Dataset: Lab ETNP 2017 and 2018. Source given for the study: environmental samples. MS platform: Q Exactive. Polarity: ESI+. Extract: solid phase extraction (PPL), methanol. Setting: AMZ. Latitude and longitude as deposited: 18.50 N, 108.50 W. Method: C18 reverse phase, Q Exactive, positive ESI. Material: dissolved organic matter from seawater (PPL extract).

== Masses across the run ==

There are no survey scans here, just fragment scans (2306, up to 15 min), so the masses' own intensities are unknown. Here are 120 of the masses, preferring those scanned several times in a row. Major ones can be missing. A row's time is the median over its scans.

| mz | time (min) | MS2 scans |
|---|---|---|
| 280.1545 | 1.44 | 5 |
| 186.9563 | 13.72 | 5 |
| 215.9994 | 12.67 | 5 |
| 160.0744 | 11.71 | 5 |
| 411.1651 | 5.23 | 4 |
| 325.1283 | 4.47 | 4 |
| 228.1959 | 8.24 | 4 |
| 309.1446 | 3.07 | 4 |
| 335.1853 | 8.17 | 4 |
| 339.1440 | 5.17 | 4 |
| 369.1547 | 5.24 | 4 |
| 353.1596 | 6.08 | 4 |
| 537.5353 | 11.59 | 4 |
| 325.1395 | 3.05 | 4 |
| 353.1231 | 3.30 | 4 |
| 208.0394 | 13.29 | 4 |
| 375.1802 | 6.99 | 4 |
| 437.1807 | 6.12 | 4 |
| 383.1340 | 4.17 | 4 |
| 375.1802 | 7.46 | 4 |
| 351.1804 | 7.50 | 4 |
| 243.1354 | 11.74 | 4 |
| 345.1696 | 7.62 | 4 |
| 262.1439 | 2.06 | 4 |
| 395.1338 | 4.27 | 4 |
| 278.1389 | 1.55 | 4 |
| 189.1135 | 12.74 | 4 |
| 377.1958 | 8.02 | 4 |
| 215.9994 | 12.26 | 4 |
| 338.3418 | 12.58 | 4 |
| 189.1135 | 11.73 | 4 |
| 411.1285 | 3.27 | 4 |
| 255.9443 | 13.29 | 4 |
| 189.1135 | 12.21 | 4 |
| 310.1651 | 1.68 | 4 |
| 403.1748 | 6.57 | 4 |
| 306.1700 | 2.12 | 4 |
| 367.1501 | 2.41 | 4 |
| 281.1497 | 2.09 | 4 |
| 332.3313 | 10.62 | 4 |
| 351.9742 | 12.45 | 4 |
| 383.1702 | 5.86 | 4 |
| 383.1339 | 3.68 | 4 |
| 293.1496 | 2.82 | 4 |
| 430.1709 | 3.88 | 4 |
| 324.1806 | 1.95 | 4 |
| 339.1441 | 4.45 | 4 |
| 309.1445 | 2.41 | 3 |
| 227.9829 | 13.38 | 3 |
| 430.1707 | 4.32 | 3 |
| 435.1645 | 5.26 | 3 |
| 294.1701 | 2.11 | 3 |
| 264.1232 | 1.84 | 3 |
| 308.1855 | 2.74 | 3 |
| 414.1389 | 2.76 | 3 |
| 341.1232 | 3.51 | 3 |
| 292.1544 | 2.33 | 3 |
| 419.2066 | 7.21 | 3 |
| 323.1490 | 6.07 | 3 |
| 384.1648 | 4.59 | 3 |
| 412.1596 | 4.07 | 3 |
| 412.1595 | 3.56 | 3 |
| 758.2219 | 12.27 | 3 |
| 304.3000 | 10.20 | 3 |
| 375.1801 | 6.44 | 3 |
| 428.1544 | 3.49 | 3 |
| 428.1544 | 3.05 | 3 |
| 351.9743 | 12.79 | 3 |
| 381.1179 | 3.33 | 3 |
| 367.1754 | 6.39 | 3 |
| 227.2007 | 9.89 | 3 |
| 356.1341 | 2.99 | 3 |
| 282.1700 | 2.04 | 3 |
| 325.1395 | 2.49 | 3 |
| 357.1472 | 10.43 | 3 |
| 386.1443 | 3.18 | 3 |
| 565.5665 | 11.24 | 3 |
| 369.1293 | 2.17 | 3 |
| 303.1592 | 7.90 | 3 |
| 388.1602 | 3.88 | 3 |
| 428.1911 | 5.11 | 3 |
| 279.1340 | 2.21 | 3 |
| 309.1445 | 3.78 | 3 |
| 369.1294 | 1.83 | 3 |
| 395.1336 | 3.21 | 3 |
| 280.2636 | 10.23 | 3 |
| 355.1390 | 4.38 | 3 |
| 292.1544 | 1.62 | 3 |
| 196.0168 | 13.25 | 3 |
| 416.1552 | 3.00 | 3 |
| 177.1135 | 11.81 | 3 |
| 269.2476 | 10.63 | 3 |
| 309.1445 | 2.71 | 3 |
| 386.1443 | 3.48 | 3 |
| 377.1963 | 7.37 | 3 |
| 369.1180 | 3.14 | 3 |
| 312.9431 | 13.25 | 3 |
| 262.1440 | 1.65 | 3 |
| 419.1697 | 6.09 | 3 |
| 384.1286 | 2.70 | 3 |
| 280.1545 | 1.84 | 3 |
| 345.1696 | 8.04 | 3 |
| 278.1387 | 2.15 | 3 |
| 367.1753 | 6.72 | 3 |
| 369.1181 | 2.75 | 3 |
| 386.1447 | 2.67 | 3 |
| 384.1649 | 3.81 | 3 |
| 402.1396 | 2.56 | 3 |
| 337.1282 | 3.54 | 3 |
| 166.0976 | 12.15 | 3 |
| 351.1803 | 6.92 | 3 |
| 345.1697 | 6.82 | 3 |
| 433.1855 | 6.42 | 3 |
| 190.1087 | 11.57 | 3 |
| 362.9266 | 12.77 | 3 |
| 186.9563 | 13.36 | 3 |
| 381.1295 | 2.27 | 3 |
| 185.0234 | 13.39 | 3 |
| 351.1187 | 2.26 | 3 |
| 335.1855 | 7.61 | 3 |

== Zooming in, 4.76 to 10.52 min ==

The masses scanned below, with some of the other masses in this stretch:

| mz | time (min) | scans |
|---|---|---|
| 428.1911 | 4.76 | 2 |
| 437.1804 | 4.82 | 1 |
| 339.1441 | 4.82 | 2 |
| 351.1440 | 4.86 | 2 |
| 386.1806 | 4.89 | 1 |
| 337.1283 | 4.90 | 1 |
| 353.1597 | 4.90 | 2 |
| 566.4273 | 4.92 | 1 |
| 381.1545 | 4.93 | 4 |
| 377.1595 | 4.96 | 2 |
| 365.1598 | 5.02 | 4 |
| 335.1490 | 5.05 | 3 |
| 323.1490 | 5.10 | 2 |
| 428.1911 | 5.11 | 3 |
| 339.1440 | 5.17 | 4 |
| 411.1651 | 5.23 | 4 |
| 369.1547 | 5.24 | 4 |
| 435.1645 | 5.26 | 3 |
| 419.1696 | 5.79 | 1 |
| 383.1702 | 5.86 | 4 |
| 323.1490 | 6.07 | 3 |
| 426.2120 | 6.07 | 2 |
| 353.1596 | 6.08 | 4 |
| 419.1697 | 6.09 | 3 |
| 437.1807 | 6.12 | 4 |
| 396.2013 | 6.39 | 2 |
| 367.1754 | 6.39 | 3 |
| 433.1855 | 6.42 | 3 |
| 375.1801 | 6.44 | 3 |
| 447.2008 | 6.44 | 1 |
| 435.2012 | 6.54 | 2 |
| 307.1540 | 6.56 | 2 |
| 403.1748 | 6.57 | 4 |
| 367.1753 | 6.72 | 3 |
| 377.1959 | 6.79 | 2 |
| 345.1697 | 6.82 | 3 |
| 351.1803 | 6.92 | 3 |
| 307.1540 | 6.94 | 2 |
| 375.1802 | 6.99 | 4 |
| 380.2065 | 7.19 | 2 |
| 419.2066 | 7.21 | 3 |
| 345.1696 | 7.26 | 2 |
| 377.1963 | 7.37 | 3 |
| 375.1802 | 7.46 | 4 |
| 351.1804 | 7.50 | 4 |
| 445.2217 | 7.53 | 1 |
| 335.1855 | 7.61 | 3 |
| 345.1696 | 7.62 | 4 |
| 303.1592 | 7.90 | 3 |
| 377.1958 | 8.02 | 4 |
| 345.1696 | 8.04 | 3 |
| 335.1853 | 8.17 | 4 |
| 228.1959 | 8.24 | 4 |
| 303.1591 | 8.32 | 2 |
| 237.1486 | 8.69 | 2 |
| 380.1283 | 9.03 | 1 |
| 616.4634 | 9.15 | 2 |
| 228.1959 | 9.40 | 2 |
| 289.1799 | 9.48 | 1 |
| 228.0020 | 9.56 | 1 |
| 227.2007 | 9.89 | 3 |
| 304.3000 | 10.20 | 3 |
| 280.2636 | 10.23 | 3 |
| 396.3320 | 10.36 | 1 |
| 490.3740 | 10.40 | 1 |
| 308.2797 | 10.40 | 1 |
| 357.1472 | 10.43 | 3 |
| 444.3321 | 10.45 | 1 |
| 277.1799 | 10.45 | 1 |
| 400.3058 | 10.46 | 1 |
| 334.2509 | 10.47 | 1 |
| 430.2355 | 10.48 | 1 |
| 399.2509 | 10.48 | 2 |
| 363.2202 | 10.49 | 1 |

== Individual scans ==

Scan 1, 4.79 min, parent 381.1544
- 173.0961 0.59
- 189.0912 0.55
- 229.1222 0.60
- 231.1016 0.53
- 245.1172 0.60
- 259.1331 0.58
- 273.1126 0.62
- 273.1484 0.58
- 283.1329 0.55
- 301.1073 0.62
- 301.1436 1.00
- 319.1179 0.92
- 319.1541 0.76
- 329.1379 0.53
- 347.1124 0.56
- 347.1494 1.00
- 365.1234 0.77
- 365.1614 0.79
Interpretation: Ion C19H25O8+, likely [M+H]+ of C19H24O8; structure open. Confidence 0.75.
Fragment ions:
  m/z 173.0961 C12H13O+
  m/z 189.0912 C12H13O2+
  m/z 229.1222 C15H17O2+
  m/z 231.1016 C14H15O3+
  m/z 245.1172 C15H17O3+
  m/z 259.1331 C16H19O3+
  m/z 273.1126 C16H17O4+
  m/z 273.1484 C17H21O3+
  m/z 283.1329 C18H19O3+
  m/z 301.1073 C17H17O5+
  m/z 301.1436 C18H21O4+ (CH4O4 lost)
  m/z 319.1179 C17H19O6+ (C2H6O2 lost)
  m/z 319.1541 C18H23O5+ (CH2O3 lost)
  m/z 347.1124 C18H19O7+
  m/z 365.1234 C18H21O8+ (CH4 lost)

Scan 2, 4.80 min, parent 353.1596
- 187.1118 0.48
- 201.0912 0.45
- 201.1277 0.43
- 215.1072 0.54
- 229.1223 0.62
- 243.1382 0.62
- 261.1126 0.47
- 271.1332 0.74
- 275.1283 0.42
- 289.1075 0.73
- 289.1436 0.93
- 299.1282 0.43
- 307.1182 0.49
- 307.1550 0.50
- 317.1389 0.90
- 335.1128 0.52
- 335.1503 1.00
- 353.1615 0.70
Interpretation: Ion C18H25O7+, likely [M+H]+ of C18H24O7; structure open. Confidence 0.83.
Fragment ions:
  m/z 187.1118 C13H15O+
  m/z 201.0912 C13H13O2+
  m/z 201.1277 C14H17O+
  m/z 215.1072 C14H15O2+
  m/z 229.1223 C15H17O2+
  m/z 243.1382 C16H19O2+
  m/z 261.1126 C15H17O4+ (C3H8O3 lost)
  m/z 271.1332 C17H19O3+
  m/z 275.1283 C16H19O4+ (C2H6O3 lost)
  m/z 289.1075 C16H17O5+
  m/z 289.1436 C17H21O4+ (CH2O2 + H2O lost)
  m/z 299.1282 C18H19O4+ (3 H2O lost)
  m/z 307.1182 C16H19O6+ (C2H6O lost)
  m/z 307.1550 C17H23O5+ (CH2O2 lost)
  m/z 317.1389 C18H21O5+ (2 H2O lost)
  m/z 353.1615 C18H25O7+ (precursor)
Ranked candidates for C18H24O7 [M+H]+:
  CC(O)C1OC(=O)CC2C1CC1OC(=O)C3(C)C(O)C4OC4C2(C)C13 (in silico): 11%
  C=C(C)C1C2OC(=O)C1C1(O)C3OC3C3(CCC(C)(O)O3)C1(C)C2O: 4%
  CC(O)C1OC(=O)CC2C3(C)CC(O)CC4(C)C(=O)OC(C43)C3OC132 (in silico): 3%
  not listed: 82%

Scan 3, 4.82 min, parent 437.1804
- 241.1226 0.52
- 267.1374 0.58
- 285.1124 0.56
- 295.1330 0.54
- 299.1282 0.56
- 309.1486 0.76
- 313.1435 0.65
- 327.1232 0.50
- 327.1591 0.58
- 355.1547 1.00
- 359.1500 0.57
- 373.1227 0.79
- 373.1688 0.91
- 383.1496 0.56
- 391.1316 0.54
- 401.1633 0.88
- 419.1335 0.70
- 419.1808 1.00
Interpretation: Ion C22H29O9+, likely [M+H]+ of C22H28O9; structure open. Confidence 0.86.
Fragment ions:
  m/z 241.1226 C16H17O2+
  m/z 267.1374 C18H19O2+
  m/z 285.1124 C17H17O4+
  m/z 295.1330 C19H19O3+
  m/z 299.1282 C18H19O4+
  m/z 309.1486 C20H21O3+
  m/z 313.1435 C19H21O4+
  m/z 327.1232 C19H19O5+
  m/z 327.1591 C20H23O4+
  m/z 355.1547 C21H23O5+
  m/z 359.1500 C20H23O6+ (C2H6O3 lost)
  m/z 383.1496 C22H23O6+ (3 H2O lost)

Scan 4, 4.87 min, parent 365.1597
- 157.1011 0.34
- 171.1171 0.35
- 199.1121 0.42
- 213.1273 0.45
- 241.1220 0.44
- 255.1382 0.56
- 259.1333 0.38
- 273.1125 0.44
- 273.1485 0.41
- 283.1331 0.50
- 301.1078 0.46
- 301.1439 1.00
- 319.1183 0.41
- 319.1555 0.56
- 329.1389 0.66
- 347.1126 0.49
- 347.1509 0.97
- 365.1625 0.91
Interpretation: Neutral losses: 2 H2O to 329.1389, CH2O2 to 319.1555, C2H6O to 319.1183, CH2O2 + H2O to 301.1439. Fragments with one fitting formula: 171.1171 C13H15+, 157.1011 C12H13+. Formula: undetermined. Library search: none.

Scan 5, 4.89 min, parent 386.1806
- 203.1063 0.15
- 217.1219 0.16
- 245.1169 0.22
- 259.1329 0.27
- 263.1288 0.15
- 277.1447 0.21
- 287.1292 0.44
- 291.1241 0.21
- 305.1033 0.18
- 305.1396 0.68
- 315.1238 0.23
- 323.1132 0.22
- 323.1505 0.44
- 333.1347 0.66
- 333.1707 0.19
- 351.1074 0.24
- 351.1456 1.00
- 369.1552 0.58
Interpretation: Ion C18H28NO8+, likely [M+NH4]+ of C18H24O8; structure open. Confidence 0.97.
Fragment ions:
  m/z 203.1063 C13H15O2+
  m/z 217.1219 C14H17O2+
  m/z 245.1169 C15H17O3+
  m/z 259.1329 C16H19O3+
  m/z 263.1288 C15H19O4+
  m/z 277.1447 C16H21O4+
  m/z 305.1396 C17H21O5+
  m/z 315.1238 C18H19O5+
  m/z 323.1132 C16H19O7+
  m/z 369.1552 C18H25O8+ (NH3 lost)

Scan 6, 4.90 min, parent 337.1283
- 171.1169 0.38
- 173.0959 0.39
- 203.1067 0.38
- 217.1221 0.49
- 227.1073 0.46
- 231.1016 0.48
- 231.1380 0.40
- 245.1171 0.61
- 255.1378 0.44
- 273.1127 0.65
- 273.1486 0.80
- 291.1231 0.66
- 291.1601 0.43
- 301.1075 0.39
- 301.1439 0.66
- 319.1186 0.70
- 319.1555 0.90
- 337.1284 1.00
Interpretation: Composition C17H21O7+; not identified further. Confidence 0.98.
Fragment ions:
  m/z 171.1169 C13H15+
  m/z 173.0959 C12H13O+
  m/z 203.1067 C13H15O2+
  m/z 217.1221 C14H17O2+
  m/z 227.1073 C15H15O2+
  m/z 231.1016 C14H15O3+
  m/z 231.1380 C15H19O2+
  m/z 245.1171 C15H17O3+ (C2H4O4 lost)
  m/z 273.1127 C16H17O4+ (CH2O2 + H2O lost)
  m/z 291.1231 C16H19O5+ (CH2O2 lost)
  m/z 301.1075 C17H17O5+ (2 H2O lost)
  m/z 319.1186 C17H19O6+ (H2O lost)
  m/z 337.1284 C17H21O7+ (precursor)

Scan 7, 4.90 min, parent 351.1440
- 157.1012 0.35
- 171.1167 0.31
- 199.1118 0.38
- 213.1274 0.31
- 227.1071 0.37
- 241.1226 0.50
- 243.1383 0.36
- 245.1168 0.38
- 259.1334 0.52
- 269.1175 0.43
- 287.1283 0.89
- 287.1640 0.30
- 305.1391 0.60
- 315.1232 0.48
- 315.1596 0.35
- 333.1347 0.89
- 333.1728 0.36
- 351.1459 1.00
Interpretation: Ion C18H23O7+, likely [M+H]+ of C18H22O7; structure open. Confidence 0.89.
Fragment ions:
  m/z 157.1012 C12H13+
  m/z 171.1167 C13H15+
  m/z 199.1118 C14H15O+
  m/z 213.1274 C15H17O+
  m/z 227.1071 C15H15O2+
  m/z 241.1226 C16H17O2+
  m/z 243.1383 C16H19O2+
  m/z 245.1168 C15H17O3+
  m/z 259.1334 C16H19O3+ (C2H4O4 lost)
  m/z 269.1175 C17H17O3+
  m/z 287.1283 C17H19O4+ (CH2O2 + H2O lost)
  m/z 305.1391 C17H21O5+ (CH2O2 lost)
  m/z 315.1232 C18H19O5+ (2 H2O lost)
  m/z 351.1459 C18H23O7+ (precursor)

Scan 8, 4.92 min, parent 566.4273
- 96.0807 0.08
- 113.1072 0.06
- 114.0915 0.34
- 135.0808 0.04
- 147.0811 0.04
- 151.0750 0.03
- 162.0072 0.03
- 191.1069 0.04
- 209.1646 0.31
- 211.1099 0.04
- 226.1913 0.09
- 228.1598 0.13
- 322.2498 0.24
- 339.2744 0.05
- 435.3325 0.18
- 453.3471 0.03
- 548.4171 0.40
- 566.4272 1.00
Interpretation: Tentatively O=C1CCCCCNC(=O)CCCCCNC(=O)CCCCCNC(=O)CCCCCNC(=O)CCCCCN1 (C30H55N5O5, [M+H]+). Confidence 0.57.
Fragment ions:
  m/z 96.0807 C6H10N+
  m/z 113.1072 C6H13N2+
  m/z 114.0915 C6H12NO+
  m/z 135.0808 C9H11O+
  m/z 147.0811 C10H11O+
  m/z 151.0750 C9H11O2+
  m/z 191.1069 C12H15O2+
  m/z 209.1646 C12H21N2O+
  m/z 211.1099 C13H13N3+•
  m/z 226.1913 C12H24N3O+
  m/z 228.1598 C12H22NO3+
  m/z 322.2498 C18H32N3O2+
  m/z 435.3325 C24H43N4O3+
  m/z 453.3471 C29H45N2O2+
  m/z 548.4171 C30H54N5O4+ (H2O lost)
  m/z 566.4272 C30H56N5O5+ (precursor)
Ranked candidates for C30H55N5O5 [M+H]+:
  O=C1CCCCCNC(=O)CCCCCNC(=O)CCCCCNC(=O)CCCCCNC(=O)CCCCCN1: 57%
  not listed: 43%

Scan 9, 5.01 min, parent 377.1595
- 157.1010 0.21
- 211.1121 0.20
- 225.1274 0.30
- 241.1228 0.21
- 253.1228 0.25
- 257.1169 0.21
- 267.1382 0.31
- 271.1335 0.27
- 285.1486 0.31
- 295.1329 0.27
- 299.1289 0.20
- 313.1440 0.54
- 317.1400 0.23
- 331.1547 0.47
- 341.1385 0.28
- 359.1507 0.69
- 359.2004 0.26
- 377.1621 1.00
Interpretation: Neutral losses: 2 H2O to 341.1385, CH2O2 to 331.1547, CH2O2 + H2O to 313.1440. Fragments with one fitting formula: 157.1010 C12H13+. Formula: undetermined. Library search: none.

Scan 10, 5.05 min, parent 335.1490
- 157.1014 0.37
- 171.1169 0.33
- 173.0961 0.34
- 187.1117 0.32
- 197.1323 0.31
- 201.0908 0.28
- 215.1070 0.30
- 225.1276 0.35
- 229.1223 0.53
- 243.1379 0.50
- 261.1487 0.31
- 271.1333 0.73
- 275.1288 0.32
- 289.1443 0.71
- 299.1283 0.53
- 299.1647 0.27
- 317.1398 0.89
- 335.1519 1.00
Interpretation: Neutral losses: H2O to 317.1398, 2 H2O to 299.1283, CH2O2 to 289.1443, CH2O2 + H2O to 271.1333. Fragments with one fitting formula: 171.1169 C13H15+, 157.1014 C12H13+. Formula: undetermined. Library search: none.

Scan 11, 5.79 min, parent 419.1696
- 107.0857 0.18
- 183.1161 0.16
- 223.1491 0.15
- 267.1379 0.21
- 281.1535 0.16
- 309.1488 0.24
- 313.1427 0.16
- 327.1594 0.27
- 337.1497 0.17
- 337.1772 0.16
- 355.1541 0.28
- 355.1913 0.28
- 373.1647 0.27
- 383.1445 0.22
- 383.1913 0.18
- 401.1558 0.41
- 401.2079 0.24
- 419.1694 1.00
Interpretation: Composition C22H27O8+; not identified further. This scan alone may not settle the call. Confidence 0.97.
Fragment ions:
  m/z 107.0857 C8H11+
  m/z 183.1161 C14H15+
  m/z 223.1491 C17H19+
  m/z 267.1379 C18H19O2+
  m/z 281.1535 C19H21O2+
  m/z 309.1488 C20H21O3+
  m/z 327.1594 C20H23O4+ (C2H4O4 lost)
  m/z 355.1541 C21H23O5+ (CH2O2 + H2O lost)
  m/z 373.1647 C21H25O6+ (CH2O2 lost)
  m/z 419.1694 C22H27O8+ (precursor)

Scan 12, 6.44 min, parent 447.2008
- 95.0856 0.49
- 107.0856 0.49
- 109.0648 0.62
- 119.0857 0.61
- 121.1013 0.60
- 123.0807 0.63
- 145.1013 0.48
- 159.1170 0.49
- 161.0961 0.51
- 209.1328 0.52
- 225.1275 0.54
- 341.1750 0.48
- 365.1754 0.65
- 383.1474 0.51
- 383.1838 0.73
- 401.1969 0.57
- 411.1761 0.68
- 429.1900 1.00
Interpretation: Composition C24H31O8+; not identified further. Confidence 0.93.
Fragment ions:
  m/z 95.0856 C7H11+
  m/z 107.0856 C8H11+
  m/z 109.0648 C7H9O+
  m/z 119.0857 C9H11+
  m/z 121.1013 C9H13+
  m/z 123.0807 C8H11O+
  m/z 145.1013 C11H13+
  m/z 159.1170 C12H15+
  m/z 161.0961 C11H13O+
  m/z 209.1328 C16H17+
  m/z 225.1275 C16H17O+
  m/z 341.1750 C21H25O4+
  m/z 365.1754 C23H25O4+
  m/z 401.1969 C23H29O6+ (CH2O2 lost)
  m/z 429.1900 C24H29O7+ (H2O lost)

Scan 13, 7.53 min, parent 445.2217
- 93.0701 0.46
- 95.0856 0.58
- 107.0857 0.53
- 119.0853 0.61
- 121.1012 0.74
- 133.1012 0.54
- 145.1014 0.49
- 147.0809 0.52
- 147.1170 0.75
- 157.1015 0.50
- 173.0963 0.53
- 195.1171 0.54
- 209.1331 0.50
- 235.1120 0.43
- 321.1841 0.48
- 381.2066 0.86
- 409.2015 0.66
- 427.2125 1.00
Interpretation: Composition C25H33O7+; not identified further. Confidence 0.97.
Fragment ions:
  m/z 93.0701 C7H9+
  m/z 95.0856 C7H11+
  m/z 107.0857 C8H11+
  m/z 119.0853 C9H11+
  m/z 121.1012 C9H13+
  m/z 133.1012 C10H13+
  m/z 145.1014 C11H13+
  m/z 147.0809 C10H11O+
  m/z 147.1170 C11H15+
  m/z 157.1015 C12H13+
  m/z 173.0963 C12H13O+
  m/z 195.1171 C15H15+
  m/z 209.1331 C16H17+
  m/z 235.1120 C17H15O+
  m/z 381.2066 C24H29O4+ (CH2O2 + H2O lost)
  m/z 409.2015 C25H29O5+ (2 H2O lost)
  m/z 427.2125 C25H31O6+ (H2O lost)

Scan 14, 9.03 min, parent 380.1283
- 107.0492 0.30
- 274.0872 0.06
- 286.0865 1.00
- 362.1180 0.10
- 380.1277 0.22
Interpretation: Ion C25H18NO3+, likely [M+H]+ of C25H17NO3; structure open. Confidence 0.88.
Fragment ions:
  m/z 107.0492 C7H7O+
  m/z 274.0872 C18H12NO2+
  m/z 286.0865 C19H12NO2+ (C6H6O lost)
  m/z 362.1180 C25H16NO2+ (H2O lost)
  m/z 380.1277 C25H18NO3+ (precursor)

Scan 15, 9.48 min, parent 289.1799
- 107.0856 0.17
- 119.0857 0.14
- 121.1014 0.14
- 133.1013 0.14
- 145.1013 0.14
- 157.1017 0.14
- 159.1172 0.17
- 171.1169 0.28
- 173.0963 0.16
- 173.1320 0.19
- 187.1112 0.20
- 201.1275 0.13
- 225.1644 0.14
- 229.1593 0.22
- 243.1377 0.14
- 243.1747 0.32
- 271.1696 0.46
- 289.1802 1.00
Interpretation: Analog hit: 3,8,12,16-tetramethyl-7,18-dioxatricyclo[13.3.0.06,8]octadeca-2,11,15-trien-17-one | CC1=CCCC2(C)OC2CCC(C)=CC2OC(=O)C(C)=C2CC1 | [M+H]+ | delta -28.0313 | -C2H4. Ion C18H25O3+, neutral C18H24O3. Treat the relationship as a lead only.
Fragment ions:
  m/z 107.0856 C8H11+
  m/z 119.0857 C9H11+
  m/z 121.1014 C9H13+
  m/z 133.1013 C10H13+
  m/z 145.1013 C11H13+
  m/z 157.1017 C12H13+
  m/z 159.1172 C12H15+
  m/z 171.1169 C13H15+
  m/z 173.0963 C12H13O+
  m/z 173.1320 C13H17+
  m/z 201.1275 C14H17O+ (C4H8O2 lost)
  m/z 225.1644 C17H21+ (CH2O2 + H2O lost)
  m/z 229.1593 C16H21O+ (C2H4O2 lost)
  m/z 243.1747 C17H23O+ (CH2O2 lost)
  m/z 271.1696 C18H23O2+ (H2O lost)
  m/z 289.1802 C18H25O3+ (precursor)

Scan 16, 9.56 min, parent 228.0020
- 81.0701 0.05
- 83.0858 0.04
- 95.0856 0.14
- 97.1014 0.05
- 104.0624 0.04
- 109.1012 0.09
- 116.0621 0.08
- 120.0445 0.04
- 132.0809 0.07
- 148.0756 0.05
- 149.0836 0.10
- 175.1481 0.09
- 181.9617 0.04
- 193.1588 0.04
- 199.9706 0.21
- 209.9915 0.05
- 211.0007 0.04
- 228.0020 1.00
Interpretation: Ion C9H11BrNO+, likely [M+H]+ of C9H10BrNO; structure open. Confidence 0.84.
Fragment ions:
  m/z 81.0701 C6H9+
  m/z 83.0858 C6H11+
  m/z 95.0856 C7H11+
  m/z 104.0624 C8H8+•
  m/z 116.0621 C9H8+•
  m/z 120.0445 C7H6NO+
  m/z 132.0809 C9H10N+ (HBrO lost)
  m/z 148.0756 C9H10NO+ (HBr lost)
  m/z 149.0836 C9H11NO+•
  m/z 199.9706 C7H7BrNO+ (C2H4 lost)
  m/z 209.9915 C9H9BrN+ (H2O lost)
  m/z 228.0020 C9H11BrNO+ (precursor)

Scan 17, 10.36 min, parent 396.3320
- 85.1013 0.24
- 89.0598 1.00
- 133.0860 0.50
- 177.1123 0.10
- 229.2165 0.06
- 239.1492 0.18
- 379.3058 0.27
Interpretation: Tentatively 2-[2-[2-[2-(2-decoxyethoxy)ethoxy]ethoxy]ethoxy]ethanol, CCCCCCCCCCOCCOCCOCCOCCOCCO or a related isomer (C20H42O6, [M+NH4]+). Confidence 0.52. Likely class: Organooxygen compounds.
Fragment ions:
  m/z 85.1013 C6H13+
  m/z 89.0598 C4H9O2+
  m/z 133.0860 C6H13O3+
  m/z 177.1123 C8H17O4+
  m/z 239.1492 C10H23O6+
  m/z 379.3058 C20H43O6+ (NH3 lost)

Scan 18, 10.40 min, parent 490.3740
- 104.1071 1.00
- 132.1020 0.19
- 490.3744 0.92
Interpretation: Likely LDGCC 16:0, CCCCCCCCCCCCCCCC(=O)OCC(O)COC(OCC[N+](C)(C)C)C(=O)[O-] or a close isomer (C26H51NO7, [M+H]+). Confidence 0.84.
Fragment ions:
  m/z 104.1071 C5H14NO+
  m/z 132.1020 C6H14NO2+
  m/z 490.3744 C26H52NO7+ (precursor)

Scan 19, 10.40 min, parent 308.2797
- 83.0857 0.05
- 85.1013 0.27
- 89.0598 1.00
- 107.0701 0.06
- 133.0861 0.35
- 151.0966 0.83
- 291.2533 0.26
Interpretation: Tentatively 2-[2-(2-decoxyethoxy)ethoxy]ethanol, CCCCCCCCCCOCCOCCOCCO or a related isomer (C16H34O4, [M+NH4]+). Confidence 0.56. Likely class: Organooxygen compounds.
Fragment ions:
  m/z 83.0857 C6H11+
  m/z 85.1013 C6H13+
  m/z 107.0701 C4H11O3+
  m/z 151.0966 C6H15O4+
  m/z 291.2533 C16H35O4+ (NH3 lost)

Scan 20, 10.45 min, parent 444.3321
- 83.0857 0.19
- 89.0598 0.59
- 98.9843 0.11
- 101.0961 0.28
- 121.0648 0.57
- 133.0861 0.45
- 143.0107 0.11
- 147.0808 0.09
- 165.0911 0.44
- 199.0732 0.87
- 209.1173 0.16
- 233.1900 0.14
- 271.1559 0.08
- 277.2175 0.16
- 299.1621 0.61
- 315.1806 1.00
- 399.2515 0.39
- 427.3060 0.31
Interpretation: Tentatively CC(C)(C)CC(C)(C)c1ccc(OCCOCCOCCOCCOCCO)cc1 or a related isomer (C24H42O6, [M+NH4]+). Confidence 0.52. Likely class: Benzene and substituted derivatives.
Fragment ions:
  m/z 83.0857 C6H11+
  m/z 101.0961 C6H13O+
  m/z 121.0648 C8H9O+
  m/z 147.0808 C10H11O+
  m/z 165.0911 C10H13O2+
  m/z 209.1173 C12H17O3+
  m/z 233.1900 C16H25O+
  m/z 315.1806 C16H27O6+
  m/z 427.3060 C24H43O6+ (NH3 lost)
Ranked candidates for C24H42O6 [M+NH4]+:
  CC(C)(C)CC(C)(C)c1ccc(OCCOCCOCCOCCOCCO)cc1: 35%
  not listed: 65%

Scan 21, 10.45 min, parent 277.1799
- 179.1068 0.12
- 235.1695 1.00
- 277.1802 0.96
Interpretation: Ion C17H25O3+, likely [M+H]+ of C17H24O3; structure open. Confidence 0.74.
Fragment ions:
  m/z 179.1068 C11H15O2+ (C6H10O lost)
  m/z 235.1695 C15H23O2+ (C2H2O lost)
  m/z 277.1802 C17H25O3+ (precursor)
Ranked candidates for C17H24O3 [M+H]+:
  (3,6-ditert-butyl-2-formylphenyl) acetate, CC(=O)Oc1c(C(C)(C)C)ccc(C(C)(C)C)c1C=O: 9%
  (2,6-ditert-butyl-4-formylphenyl) acetate, CC(=O)Oc1c(C(C)(C)C)cc(C=O)cc1C(C)(C)C: 4%
  CC(=O)OC=C1C=C(C(C)(C)C)C(=O)C(C(C)(C)C)=C1: 3%
  not listed: 84%

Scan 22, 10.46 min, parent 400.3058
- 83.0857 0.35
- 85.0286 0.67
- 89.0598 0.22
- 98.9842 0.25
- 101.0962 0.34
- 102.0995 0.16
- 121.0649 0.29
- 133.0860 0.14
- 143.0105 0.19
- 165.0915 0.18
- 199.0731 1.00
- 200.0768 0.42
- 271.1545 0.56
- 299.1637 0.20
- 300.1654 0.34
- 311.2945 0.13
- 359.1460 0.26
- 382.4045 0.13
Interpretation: Ion C22H42NO5+, likely [M+NH4]+ of C22H38O5; structure open.

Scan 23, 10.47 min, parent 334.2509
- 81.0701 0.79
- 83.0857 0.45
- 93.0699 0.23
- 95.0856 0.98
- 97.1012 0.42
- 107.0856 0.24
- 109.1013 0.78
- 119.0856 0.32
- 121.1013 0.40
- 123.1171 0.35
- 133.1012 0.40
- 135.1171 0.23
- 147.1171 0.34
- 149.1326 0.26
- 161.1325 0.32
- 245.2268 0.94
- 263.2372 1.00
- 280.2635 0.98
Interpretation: Fragments with one fitting formula: 161.1325 C12H17+, 149.1326 C11H17+, 147.1171 C11H15+, 135.1171 C10H15+, 133.1012 C10H13+, 123.1171 C9H15+, 121.1013 C9H13+, 119.0856 C9H11+, 109.1013 C8H13+, 107.0856 C8H11+, 97.1012 C7H13+, 95.0856 C7H11+, 93.0699 C7H9+, 83.0857 C6H11+, 81.0701 C6H9+. Formula: undetermined. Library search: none.

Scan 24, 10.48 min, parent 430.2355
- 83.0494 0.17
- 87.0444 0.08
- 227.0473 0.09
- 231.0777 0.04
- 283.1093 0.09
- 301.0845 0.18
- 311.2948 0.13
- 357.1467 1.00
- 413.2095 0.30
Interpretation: Best ion formula, uncertain: C21H37NO6P+. Confidence 0.55.
Fragment ions:
  m/z 83.0494 C5H7O+
  m/z 87.0444 C4H7O2+
  m/z 227.0473 C10H12O4P+
  m/z 231.0777 C10H16O4P+
  m/z 283.1093 C14H20O4P+
  m/z 301.0845 C13H18O6P+
  m/z 357.1467 C17H26O6P+ (C4H11N lost)
  m/z 413.2095 C21H34O6P+ (NH3 lost)

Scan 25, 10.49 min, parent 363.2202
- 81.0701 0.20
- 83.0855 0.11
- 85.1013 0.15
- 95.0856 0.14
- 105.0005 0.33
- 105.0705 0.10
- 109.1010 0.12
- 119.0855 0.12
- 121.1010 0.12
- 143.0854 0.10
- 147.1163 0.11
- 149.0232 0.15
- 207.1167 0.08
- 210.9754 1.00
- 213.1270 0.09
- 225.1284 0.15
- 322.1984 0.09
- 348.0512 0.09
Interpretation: Ion C18H35O5S+, likely [M+H]+ of C18H34O5S; structure open. Confidence 0.91. Likely class: Carboxylic acids and derivatives. This scan alone may not settle the call.
Fragment ions:
  m/z 81.0701 C6H9+
  m/z 83.0855 C6H11+
  m/z 85.1013 C6H13+
  m/z 95.0856 C7H11+
  m/z 105.0005 C3H5O2S+
  m/z 105.0705 C8H9+
  m/z 109.1010 C8H13+
  m/z 119.0855 C9H11+
  m/z 121.1010 C9H13+
  m/z 143.0854 C11H11+
  m/z 147.1163 C11H15+
  m/z 213.1270 C15H17O+
Ranked candidates for C18H34O5S [M+H]+:
  CCCCCCCCCCCCOC(=O)CCS(=O)CCC(=O)O (in silico): 11%
  not listed: 89%

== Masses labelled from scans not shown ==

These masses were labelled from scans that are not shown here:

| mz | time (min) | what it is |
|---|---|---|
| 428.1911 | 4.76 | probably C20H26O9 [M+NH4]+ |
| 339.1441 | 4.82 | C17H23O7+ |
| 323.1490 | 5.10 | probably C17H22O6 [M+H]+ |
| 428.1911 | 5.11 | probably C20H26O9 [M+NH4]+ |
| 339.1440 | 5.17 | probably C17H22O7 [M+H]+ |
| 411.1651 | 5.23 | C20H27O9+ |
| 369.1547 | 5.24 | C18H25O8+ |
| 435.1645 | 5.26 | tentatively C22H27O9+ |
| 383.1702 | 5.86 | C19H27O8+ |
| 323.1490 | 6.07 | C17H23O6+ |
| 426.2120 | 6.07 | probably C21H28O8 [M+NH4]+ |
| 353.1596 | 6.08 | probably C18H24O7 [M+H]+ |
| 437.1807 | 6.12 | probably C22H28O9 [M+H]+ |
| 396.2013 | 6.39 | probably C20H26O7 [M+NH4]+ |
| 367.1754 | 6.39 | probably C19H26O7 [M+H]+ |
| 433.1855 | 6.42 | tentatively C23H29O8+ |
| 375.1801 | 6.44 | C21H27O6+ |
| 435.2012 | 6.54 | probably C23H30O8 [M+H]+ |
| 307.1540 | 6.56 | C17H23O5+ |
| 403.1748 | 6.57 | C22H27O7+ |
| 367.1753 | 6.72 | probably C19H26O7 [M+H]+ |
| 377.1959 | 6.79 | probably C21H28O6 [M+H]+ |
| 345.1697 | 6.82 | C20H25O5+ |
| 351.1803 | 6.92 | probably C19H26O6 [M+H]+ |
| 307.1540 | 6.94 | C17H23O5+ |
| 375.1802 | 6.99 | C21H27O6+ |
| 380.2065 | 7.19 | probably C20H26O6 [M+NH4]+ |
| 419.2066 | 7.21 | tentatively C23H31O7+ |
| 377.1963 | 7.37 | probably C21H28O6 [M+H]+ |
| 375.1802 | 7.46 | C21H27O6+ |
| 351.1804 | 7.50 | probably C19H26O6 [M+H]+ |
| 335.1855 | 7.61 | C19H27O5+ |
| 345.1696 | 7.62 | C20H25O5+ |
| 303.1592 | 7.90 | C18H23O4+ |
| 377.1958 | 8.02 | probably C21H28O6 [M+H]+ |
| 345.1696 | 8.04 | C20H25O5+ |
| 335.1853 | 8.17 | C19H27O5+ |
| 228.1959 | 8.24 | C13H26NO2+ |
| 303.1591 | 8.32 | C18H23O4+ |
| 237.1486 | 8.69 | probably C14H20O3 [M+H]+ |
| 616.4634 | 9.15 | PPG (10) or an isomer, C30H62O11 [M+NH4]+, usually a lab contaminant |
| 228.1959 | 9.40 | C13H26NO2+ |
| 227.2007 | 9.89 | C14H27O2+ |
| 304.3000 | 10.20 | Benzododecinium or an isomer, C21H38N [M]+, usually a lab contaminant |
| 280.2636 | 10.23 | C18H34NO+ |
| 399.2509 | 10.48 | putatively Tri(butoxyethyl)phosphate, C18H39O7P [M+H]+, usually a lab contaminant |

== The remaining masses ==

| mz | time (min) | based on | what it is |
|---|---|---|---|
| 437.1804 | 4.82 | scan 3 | probably C22H28O9 [M+H]+ |
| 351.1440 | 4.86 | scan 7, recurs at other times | probably C18H22O7 [M+H]+ (perhaps background, or a peak's tail) |
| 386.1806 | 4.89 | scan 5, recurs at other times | probably C18H24O8 [M+NH4]+ (perhaps background, or a peak's tail) |
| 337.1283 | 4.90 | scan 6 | C17H21O7+ |
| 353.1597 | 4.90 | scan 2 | probably C18H24O7 [M+H]+ |
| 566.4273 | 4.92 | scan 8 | tentatively O=C1CCCCCNC(=O)CCCCCNC(=O)CCCCCNC(=O)CCCCCNC(=O)CCCCCN1, C30H55N5O5 [M+H]+, usually a lab contaminant |
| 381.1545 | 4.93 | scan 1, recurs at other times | probably C19H24O8 [M+H]+ (perhaps background, or a peak's tail) |
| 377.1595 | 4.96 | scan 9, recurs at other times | no label (perhaps background, or a peak's tail) |
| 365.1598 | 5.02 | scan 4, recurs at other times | no label (perhaps background, or a peak's tail) |
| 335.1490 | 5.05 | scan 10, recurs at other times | no label (perhaps background, or a peak's tail) |
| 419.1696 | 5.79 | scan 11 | probably C22H27O8+ |
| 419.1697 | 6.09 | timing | probably [M+H-H2O]+ of the molecule that gives 437.1807 (C22H28O9) |
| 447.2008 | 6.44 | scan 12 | C24H31O8+ |
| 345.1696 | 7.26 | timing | probably [M+H-H2O]+ of the molecule that gives 380.2065 (C20H26O6) |
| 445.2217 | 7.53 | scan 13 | C25H33O7+ |
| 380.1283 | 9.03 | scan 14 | probably C25H17NO3 [M+H]+ |
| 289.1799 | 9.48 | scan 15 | probably C18H24O3 [M+H]+ |
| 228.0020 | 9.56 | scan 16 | probably C9H10BrNO [M+H]+ |
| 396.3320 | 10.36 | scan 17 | tentatively 2-[2-[2-[2-(2-decoxyethoxy)ethoxy]ethoxy]ethoxy]ethanol or an isomer, C20H42O6 [M+NH4]+, usually a lab contaminant |
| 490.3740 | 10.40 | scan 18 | likely LDGCC 16:0 or an isomer, C26H51NO7 [M+H]+ |
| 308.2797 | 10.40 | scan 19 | tentatively 2-[2-(2-decoxyethoxy)ethoxy]ethanol or an isomer, C16H34O4 [M+NH4]+, usually a lab contaminant |
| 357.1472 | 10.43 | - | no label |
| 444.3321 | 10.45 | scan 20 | tentatively CC(C)(C)CC(C)(C)c1ccc(OCCOCCOCCOCCOCCO)cc1 or an isomer, C24H42O6 [M+NH4]+, usually a lab contaminant |
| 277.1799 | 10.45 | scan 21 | probably C17H24O3 [M+H]+ |
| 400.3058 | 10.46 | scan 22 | probably C22H38O5 [M+NH4]+ |
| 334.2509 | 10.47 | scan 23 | no label |
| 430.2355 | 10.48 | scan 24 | tentatively C21H37NO6P+ |
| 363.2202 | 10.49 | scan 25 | probably C18H34O5S [M+H]+ |

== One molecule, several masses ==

- At 6.12 min, 2 masses probably come from one molecule, C22H28O9: 437.1807 [M+H]+ and 419.1697 [M+H-H2O]+.
- At 7.19 min, 2 masses probably come from one molecule, C20H26O6: 380.2065 [M+NH4]+ and 345.1696 [M+H-H2O]+.